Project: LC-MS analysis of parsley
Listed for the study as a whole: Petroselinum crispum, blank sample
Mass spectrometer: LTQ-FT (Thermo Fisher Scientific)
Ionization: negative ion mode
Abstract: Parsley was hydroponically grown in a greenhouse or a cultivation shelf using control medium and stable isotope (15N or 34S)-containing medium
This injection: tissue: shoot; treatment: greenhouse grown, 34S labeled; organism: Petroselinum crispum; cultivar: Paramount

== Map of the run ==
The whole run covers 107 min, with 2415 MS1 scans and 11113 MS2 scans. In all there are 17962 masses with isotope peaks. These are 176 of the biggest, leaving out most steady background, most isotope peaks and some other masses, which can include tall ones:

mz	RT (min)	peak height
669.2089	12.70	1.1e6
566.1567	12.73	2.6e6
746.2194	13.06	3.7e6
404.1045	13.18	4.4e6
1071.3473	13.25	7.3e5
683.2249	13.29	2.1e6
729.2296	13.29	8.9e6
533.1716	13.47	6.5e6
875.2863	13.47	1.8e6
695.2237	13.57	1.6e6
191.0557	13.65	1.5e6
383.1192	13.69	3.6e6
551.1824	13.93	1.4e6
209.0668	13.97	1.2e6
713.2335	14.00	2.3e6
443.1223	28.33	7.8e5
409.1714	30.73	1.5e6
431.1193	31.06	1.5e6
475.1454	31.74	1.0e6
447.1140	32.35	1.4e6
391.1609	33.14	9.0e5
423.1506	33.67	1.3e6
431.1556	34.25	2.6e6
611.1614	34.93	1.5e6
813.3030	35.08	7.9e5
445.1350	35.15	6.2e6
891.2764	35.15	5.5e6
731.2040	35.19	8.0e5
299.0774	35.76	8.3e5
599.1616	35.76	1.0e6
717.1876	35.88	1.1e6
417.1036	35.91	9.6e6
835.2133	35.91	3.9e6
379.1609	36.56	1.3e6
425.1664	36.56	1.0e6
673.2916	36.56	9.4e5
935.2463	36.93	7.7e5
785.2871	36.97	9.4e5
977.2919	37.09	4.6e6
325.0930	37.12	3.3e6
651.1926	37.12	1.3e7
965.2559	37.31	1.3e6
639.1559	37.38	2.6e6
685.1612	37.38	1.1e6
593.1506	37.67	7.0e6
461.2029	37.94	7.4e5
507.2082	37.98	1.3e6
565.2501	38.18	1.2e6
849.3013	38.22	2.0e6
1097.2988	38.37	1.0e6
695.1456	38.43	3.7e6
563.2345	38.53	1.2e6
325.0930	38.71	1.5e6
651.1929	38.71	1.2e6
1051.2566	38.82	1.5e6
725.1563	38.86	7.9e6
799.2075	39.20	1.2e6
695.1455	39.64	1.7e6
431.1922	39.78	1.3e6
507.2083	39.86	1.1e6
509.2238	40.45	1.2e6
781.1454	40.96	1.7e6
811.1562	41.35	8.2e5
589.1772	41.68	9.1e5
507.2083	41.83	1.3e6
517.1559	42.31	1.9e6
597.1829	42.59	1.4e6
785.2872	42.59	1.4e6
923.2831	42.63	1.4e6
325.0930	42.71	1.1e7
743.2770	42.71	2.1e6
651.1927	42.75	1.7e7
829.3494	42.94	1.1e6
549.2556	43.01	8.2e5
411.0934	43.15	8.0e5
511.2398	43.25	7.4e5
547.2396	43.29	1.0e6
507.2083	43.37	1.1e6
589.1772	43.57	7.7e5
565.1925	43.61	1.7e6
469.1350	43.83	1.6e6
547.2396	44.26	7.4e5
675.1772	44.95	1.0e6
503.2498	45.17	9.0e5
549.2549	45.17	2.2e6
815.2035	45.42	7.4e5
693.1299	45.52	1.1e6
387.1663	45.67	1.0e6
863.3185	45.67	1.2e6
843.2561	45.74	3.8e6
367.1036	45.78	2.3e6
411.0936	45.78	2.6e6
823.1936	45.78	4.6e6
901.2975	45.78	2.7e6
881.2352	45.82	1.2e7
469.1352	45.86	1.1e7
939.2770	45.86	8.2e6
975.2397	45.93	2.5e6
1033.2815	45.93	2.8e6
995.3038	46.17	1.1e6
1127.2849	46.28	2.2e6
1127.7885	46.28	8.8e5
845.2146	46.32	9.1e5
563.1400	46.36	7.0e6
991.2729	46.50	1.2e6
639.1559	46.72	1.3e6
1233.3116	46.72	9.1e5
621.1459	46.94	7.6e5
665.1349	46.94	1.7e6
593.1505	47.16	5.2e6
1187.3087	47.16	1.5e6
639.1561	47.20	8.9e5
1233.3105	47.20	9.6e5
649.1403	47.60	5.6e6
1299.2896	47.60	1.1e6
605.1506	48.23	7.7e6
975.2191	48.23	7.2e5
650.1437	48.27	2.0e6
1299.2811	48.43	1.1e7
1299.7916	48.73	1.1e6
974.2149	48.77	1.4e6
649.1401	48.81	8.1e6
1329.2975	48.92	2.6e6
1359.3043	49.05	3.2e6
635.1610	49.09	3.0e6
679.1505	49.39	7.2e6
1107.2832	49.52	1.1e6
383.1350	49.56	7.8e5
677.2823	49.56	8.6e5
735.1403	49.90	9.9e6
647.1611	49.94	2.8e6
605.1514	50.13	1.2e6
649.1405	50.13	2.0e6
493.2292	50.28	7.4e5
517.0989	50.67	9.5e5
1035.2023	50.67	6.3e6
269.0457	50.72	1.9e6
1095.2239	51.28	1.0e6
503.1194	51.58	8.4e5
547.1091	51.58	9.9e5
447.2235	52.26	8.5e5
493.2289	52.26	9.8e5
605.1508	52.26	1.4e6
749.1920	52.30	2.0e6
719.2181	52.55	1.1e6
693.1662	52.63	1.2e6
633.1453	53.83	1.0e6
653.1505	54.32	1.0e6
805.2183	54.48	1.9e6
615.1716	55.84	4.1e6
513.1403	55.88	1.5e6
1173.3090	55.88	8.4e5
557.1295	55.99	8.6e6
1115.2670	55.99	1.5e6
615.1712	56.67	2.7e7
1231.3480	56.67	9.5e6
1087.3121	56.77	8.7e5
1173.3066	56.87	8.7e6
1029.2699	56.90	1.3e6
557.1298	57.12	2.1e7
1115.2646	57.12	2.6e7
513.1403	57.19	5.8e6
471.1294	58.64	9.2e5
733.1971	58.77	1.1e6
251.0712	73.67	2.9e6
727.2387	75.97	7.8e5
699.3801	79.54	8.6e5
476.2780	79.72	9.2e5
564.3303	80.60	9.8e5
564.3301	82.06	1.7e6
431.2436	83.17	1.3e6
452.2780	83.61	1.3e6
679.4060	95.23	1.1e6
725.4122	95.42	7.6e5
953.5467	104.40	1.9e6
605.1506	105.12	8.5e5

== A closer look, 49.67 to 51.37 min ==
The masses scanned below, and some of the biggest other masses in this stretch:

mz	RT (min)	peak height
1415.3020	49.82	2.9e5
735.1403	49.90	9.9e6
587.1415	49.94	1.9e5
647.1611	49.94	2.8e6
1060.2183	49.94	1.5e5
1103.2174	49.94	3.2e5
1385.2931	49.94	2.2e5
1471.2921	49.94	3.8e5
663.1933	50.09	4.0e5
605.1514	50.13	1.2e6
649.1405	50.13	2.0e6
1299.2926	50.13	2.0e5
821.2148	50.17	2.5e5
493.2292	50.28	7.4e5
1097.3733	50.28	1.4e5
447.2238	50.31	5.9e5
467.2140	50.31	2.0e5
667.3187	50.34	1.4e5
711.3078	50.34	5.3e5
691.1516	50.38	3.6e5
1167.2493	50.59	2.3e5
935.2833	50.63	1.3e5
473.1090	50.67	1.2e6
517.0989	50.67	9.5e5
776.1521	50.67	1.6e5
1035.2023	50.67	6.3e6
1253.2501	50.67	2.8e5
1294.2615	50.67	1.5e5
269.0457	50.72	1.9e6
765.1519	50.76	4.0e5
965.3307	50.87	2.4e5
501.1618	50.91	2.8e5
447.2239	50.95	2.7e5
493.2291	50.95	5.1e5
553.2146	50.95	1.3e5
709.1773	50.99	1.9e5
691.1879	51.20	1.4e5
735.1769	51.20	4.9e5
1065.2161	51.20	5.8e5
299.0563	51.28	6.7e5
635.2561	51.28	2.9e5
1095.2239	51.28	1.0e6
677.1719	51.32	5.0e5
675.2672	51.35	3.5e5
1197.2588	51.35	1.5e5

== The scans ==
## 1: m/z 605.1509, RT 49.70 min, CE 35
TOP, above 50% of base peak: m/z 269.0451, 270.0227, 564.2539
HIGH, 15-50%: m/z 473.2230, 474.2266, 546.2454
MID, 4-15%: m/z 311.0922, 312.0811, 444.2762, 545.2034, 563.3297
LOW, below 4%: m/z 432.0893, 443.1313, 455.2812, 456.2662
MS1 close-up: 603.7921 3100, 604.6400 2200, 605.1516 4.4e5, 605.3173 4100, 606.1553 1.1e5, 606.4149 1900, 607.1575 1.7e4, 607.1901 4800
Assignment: The ion is C28H29O15-. A better scan would help confirm this. Estimated probability 0.95.
Peaks:
  269.0451: C15H9O5-
  311.0922: C18H15O5-

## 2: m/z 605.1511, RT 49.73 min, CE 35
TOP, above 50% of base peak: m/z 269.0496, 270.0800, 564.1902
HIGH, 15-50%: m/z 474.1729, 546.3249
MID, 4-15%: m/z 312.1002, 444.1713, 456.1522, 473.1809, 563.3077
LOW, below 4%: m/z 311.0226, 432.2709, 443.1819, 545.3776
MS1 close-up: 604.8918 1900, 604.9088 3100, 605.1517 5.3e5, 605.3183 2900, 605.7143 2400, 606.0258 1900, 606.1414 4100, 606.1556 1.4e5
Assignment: Tentative composition C28H29O15-. A better scan would help confirm this. Some main peaks are unassigned, so the spectrum may be mixed.

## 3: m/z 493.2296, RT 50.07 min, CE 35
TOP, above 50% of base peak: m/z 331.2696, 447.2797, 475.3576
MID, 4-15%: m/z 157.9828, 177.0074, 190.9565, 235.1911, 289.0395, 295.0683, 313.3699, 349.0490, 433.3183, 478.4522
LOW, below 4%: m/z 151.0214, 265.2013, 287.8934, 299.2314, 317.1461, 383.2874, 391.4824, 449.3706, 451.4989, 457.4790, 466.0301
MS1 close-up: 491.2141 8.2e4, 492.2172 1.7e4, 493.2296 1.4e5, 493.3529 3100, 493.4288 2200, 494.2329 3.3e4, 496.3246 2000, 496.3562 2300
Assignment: Tentative composition C22H37O12-. A better scan would help confirm this. Some main peaks are unassigned, so the spectrum may be mixed.

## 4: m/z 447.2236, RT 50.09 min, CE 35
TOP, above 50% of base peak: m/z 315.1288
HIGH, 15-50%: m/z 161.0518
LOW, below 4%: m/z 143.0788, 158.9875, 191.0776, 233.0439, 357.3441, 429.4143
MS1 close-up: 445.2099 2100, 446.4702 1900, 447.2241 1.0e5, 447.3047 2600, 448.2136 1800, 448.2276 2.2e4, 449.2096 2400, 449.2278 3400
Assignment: Tentative composition C21H35O10-. This ion alone may not settle the call. Estimated probability 0.72.
Peaks:
  315.1288: C11H23O10-

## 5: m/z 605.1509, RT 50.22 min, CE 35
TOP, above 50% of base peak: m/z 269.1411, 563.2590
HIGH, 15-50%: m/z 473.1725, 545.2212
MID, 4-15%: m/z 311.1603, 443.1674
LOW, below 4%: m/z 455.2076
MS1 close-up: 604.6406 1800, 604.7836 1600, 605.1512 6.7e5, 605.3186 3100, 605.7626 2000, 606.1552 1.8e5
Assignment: Tentative composition C28H29O15-. A better scan would help confirm this. Some main peaks are unassigned, so the spectrum may be mixed.

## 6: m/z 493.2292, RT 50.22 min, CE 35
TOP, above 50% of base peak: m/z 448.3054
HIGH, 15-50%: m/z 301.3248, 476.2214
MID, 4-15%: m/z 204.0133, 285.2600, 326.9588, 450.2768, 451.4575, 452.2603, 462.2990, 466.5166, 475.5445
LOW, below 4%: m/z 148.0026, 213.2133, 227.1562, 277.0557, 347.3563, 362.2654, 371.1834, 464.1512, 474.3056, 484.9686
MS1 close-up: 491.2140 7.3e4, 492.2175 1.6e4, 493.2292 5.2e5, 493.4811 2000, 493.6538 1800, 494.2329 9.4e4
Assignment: Tentative composition C22H37O12-. A better scan would help confirm this. Some main peaks are unassigned, so the spectrum may be mixed.

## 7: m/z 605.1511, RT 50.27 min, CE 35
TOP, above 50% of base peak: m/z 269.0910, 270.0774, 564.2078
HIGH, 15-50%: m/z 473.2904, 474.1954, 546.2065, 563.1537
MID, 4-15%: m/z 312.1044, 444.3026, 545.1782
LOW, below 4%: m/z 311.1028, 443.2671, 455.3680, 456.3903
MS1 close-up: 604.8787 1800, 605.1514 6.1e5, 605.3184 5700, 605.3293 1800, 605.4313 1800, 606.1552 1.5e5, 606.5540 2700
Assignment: Tentative composition C28H29O15-. A better scan would help confirm this. Some main peaks are unassigned, so the spectrum may be mixed.

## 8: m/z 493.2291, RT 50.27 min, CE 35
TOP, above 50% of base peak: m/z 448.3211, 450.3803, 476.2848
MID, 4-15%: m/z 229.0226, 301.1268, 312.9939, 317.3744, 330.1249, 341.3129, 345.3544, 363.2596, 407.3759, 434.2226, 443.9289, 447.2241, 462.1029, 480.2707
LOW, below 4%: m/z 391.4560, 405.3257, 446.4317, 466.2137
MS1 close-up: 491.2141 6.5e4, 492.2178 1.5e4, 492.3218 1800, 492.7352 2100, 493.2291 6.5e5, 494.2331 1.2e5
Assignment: Tentative composition C22H37O12-. A better scan would help confirm this. Some main peaks are unassigned, so the spectrum may be mixed.

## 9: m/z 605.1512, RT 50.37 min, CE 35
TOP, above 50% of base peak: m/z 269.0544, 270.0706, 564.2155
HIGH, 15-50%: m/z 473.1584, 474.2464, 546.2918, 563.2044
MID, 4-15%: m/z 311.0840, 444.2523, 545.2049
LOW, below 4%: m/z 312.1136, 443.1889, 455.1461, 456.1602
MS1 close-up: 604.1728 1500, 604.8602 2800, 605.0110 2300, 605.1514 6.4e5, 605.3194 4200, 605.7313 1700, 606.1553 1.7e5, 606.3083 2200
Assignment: Tentative composition C28H29O15-. A better scan would help confirm this. Some main peaks are unassigned, so the spectrum may be mixed.

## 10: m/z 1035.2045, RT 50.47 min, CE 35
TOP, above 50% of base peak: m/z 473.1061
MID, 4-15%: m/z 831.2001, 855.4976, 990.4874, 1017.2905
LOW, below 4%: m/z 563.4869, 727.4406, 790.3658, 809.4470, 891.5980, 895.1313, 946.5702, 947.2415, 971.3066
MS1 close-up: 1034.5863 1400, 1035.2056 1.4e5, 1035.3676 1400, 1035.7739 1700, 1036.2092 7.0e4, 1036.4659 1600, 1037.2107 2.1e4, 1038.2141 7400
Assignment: Tentative composition C48H43O26-. A better scan would help confirm this.

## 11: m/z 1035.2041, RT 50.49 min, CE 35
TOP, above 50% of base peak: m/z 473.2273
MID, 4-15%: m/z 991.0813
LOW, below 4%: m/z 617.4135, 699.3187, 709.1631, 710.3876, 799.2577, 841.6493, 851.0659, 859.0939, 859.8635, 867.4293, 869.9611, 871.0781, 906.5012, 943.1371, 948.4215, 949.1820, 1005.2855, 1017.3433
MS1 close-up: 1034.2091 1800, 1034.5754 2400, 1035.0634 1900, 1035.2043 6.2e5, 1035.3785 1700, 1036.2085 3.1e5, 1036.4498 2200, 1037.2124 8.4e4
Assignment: Tentative composition C48H43O26-. A better scan would help confirm this. Estimated probability 0.82.
Peaks:
  473.2273: C37H29-

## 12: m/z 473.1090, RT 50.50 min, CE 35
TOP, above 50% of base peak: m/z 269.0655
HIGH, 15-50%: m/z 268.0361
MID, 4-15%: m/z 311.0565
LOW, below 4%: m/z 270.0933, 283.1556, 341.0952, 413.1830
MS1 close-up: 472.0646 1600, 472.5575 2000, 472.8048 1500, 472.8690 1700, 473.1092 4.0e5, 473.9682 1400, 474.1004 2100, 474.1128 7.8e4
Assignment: Tentative composition C23H21O11-. Possibly formed in the source. Estimated probability 0.71.
Peaks:
  269.0655: C12H13O7-
  311.0565: C17H11O6-

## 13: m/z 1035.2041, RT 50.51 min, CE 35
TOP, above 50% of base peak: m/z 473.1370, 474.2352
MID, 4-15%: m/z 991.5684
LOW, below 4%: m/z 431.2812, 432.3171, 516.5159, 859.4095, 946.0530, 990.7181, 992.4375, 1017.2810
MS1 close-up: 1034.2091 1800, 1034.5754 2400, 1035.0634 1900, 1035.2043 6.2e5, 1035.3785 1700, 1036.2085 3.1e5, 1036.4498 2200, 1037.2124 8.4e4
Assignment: Tentative composition C48H43O26-.

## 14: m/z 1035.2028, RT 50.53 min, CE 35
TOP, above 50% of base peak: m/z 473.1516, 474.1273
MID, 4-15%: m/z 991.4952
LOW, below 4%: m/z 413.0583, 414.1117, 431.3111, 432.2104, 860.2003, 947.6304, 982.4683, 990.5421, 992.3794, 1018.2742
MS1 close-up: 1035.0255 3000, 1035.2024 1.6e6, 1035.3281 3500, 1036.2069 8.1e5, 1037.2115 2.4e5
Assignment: Tentative composition C48H43O26-. A better scan would help confirm this.

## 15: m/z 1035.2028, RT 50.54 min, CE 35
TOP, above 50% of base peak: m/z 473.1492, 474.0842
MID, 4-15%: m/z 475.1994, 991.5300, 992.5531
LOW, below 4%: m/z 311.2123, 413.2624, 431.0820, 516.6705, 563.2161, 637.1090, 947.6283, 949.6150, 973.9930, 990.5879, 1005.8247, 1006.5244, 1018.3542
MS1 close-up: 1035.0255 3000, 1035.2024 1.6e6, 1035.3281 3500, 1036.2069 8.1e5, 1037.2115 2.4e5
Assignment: Tentative composition C48H43O26-.

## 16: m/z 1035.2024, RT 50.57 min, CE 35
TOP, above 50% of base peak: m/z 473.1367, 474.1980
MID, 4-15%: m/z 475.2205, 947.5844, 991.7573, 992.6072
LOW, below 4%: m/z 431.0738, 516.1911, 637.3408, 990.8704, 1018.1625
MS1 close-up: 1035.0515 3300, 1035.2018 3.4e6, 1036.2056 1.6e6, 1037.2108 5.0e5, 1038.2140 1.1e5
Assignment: Tentative composition C48H43O26-. A better scan would help confirm this.

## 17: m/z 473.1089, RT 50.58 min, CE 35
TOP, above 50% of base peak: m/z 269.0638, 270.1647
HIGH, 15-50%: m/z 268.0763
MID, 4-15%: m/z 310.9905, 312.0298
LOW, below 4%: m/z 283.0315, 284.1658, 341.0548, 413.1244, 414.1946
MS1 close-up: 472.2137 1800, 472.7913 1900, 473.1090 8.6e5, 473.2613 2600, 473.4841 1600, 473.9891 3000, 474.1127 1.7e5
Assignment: Tentative composition C23H21O11-. Possibly formed in the source. Some main peaks are unassigned, so the spectrum may be mixed.

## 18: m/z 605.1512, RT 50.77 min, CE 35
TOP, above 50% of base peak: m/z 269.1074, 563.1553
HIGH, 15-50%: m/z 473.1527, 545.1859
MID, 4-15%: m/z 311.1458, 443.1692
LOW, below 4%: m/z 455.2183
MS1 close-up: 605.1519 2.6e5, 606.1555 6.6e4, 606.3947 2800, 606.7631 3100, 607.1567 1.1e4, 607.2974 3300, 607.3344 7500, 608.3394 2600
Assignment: Tentative composition C28H29O15-. A better scan would help confirm this. Some main peaks are unassigned, so the spectrum may be mixed.

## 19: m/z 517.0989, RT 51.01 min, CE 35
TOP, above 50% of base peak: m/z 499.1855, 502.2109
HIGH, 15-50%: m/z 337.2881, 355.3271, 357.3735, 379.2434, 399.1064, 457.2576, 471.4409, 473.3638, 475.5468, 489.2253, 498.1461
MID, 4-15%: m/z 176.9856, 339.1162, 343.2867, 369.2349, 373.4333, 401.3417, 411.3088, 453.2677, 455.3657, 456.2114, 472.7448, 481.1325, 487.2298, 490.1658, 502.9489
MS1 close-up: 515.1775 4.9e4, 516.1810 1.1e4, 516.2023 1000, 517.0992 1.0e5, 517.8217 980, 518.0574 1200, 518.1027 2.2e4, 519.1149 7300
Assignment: Tentative composition C24H21O13-. Some main peaks are unassigned, so the spectrum may be mixed.

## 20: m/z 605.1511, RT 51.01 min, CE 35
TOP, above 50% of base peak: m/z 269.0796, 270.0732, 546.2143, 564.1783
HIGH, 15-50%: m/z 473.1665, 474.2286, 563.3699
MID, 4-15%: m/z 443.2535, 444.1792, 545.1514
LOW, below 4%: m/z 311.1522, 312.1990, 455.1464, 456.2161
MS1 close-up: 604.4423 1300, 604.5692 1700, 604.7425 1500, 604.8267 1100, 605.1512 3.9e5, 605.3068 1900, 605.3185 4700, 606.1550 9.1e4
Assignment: Tentative composition C28H29O15-. Some main peaks are unassigned, so the spectrum may be mixed.

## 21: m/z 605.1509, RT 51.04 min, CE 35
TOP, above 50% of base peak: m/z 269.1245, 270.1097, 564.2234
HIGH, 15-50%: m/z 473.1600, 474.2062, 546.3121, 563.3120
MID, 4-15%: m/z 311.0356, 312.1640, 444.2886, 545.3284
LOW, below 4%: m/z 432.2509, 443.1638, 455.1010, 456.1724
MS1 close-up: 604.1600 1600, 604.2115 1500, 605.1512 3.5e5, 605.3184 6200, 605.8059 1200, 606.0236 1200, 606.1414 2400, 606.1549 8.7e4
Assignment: Tentative composition C28H29O15-. A better scan would help confirm this.

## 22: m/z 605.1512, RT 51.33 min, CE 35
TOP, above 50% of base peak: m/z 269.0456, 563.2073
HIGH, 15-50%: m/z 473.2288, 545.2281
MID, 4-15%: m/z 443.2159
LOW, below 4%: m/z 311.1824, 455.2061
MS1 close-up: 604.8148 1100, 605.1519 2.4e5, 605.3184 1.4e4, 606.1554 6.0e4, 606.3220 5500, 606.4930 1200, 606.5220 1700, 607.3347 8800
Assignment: The ion is C28H29O15-. A better scan would help confirm this. Some main peaks are unassigned, so the spectrum may be mixed.

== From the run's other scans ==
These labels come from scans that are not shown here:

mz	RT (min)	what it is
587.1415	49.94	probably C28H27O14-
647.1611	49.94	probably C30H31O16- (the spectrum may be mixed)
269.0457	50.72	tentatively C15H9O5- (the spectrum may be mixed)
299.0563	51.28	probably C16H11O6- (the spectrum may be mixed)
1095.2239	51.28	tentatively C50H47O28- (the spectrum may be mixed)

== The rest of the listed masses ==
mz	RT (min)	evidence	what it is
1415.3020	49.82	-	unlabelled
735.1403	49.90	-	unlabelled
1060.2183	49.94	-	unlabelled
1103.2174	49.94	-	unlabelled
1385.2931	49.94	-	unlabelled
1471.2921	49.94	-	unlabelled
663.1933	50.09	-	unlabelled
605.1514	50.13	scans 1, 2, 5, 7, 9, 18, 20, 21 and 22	probably C28H29O15-
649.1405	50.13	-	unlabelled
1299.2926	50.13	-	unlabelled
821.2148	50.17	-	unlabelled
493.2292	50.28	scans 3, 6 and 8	tentatively C22H37O12- (the spectrum may be mixed)
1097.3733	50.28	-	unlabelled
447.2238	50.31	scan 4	tentatively C21H35O10-
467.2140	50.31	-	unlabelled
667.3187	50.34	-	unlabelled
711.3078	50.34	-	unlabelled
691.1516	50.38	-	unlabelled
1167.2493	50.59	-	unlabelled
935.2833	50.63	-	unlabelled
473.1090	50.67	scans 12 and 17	tentatively C23H21O11-
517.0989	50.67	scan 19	tentatively C24H21O13- (the spectrum may be mixed)
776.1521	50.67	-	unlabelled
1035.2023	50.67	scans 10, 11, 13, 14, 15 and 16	tentatively C48H43O26-
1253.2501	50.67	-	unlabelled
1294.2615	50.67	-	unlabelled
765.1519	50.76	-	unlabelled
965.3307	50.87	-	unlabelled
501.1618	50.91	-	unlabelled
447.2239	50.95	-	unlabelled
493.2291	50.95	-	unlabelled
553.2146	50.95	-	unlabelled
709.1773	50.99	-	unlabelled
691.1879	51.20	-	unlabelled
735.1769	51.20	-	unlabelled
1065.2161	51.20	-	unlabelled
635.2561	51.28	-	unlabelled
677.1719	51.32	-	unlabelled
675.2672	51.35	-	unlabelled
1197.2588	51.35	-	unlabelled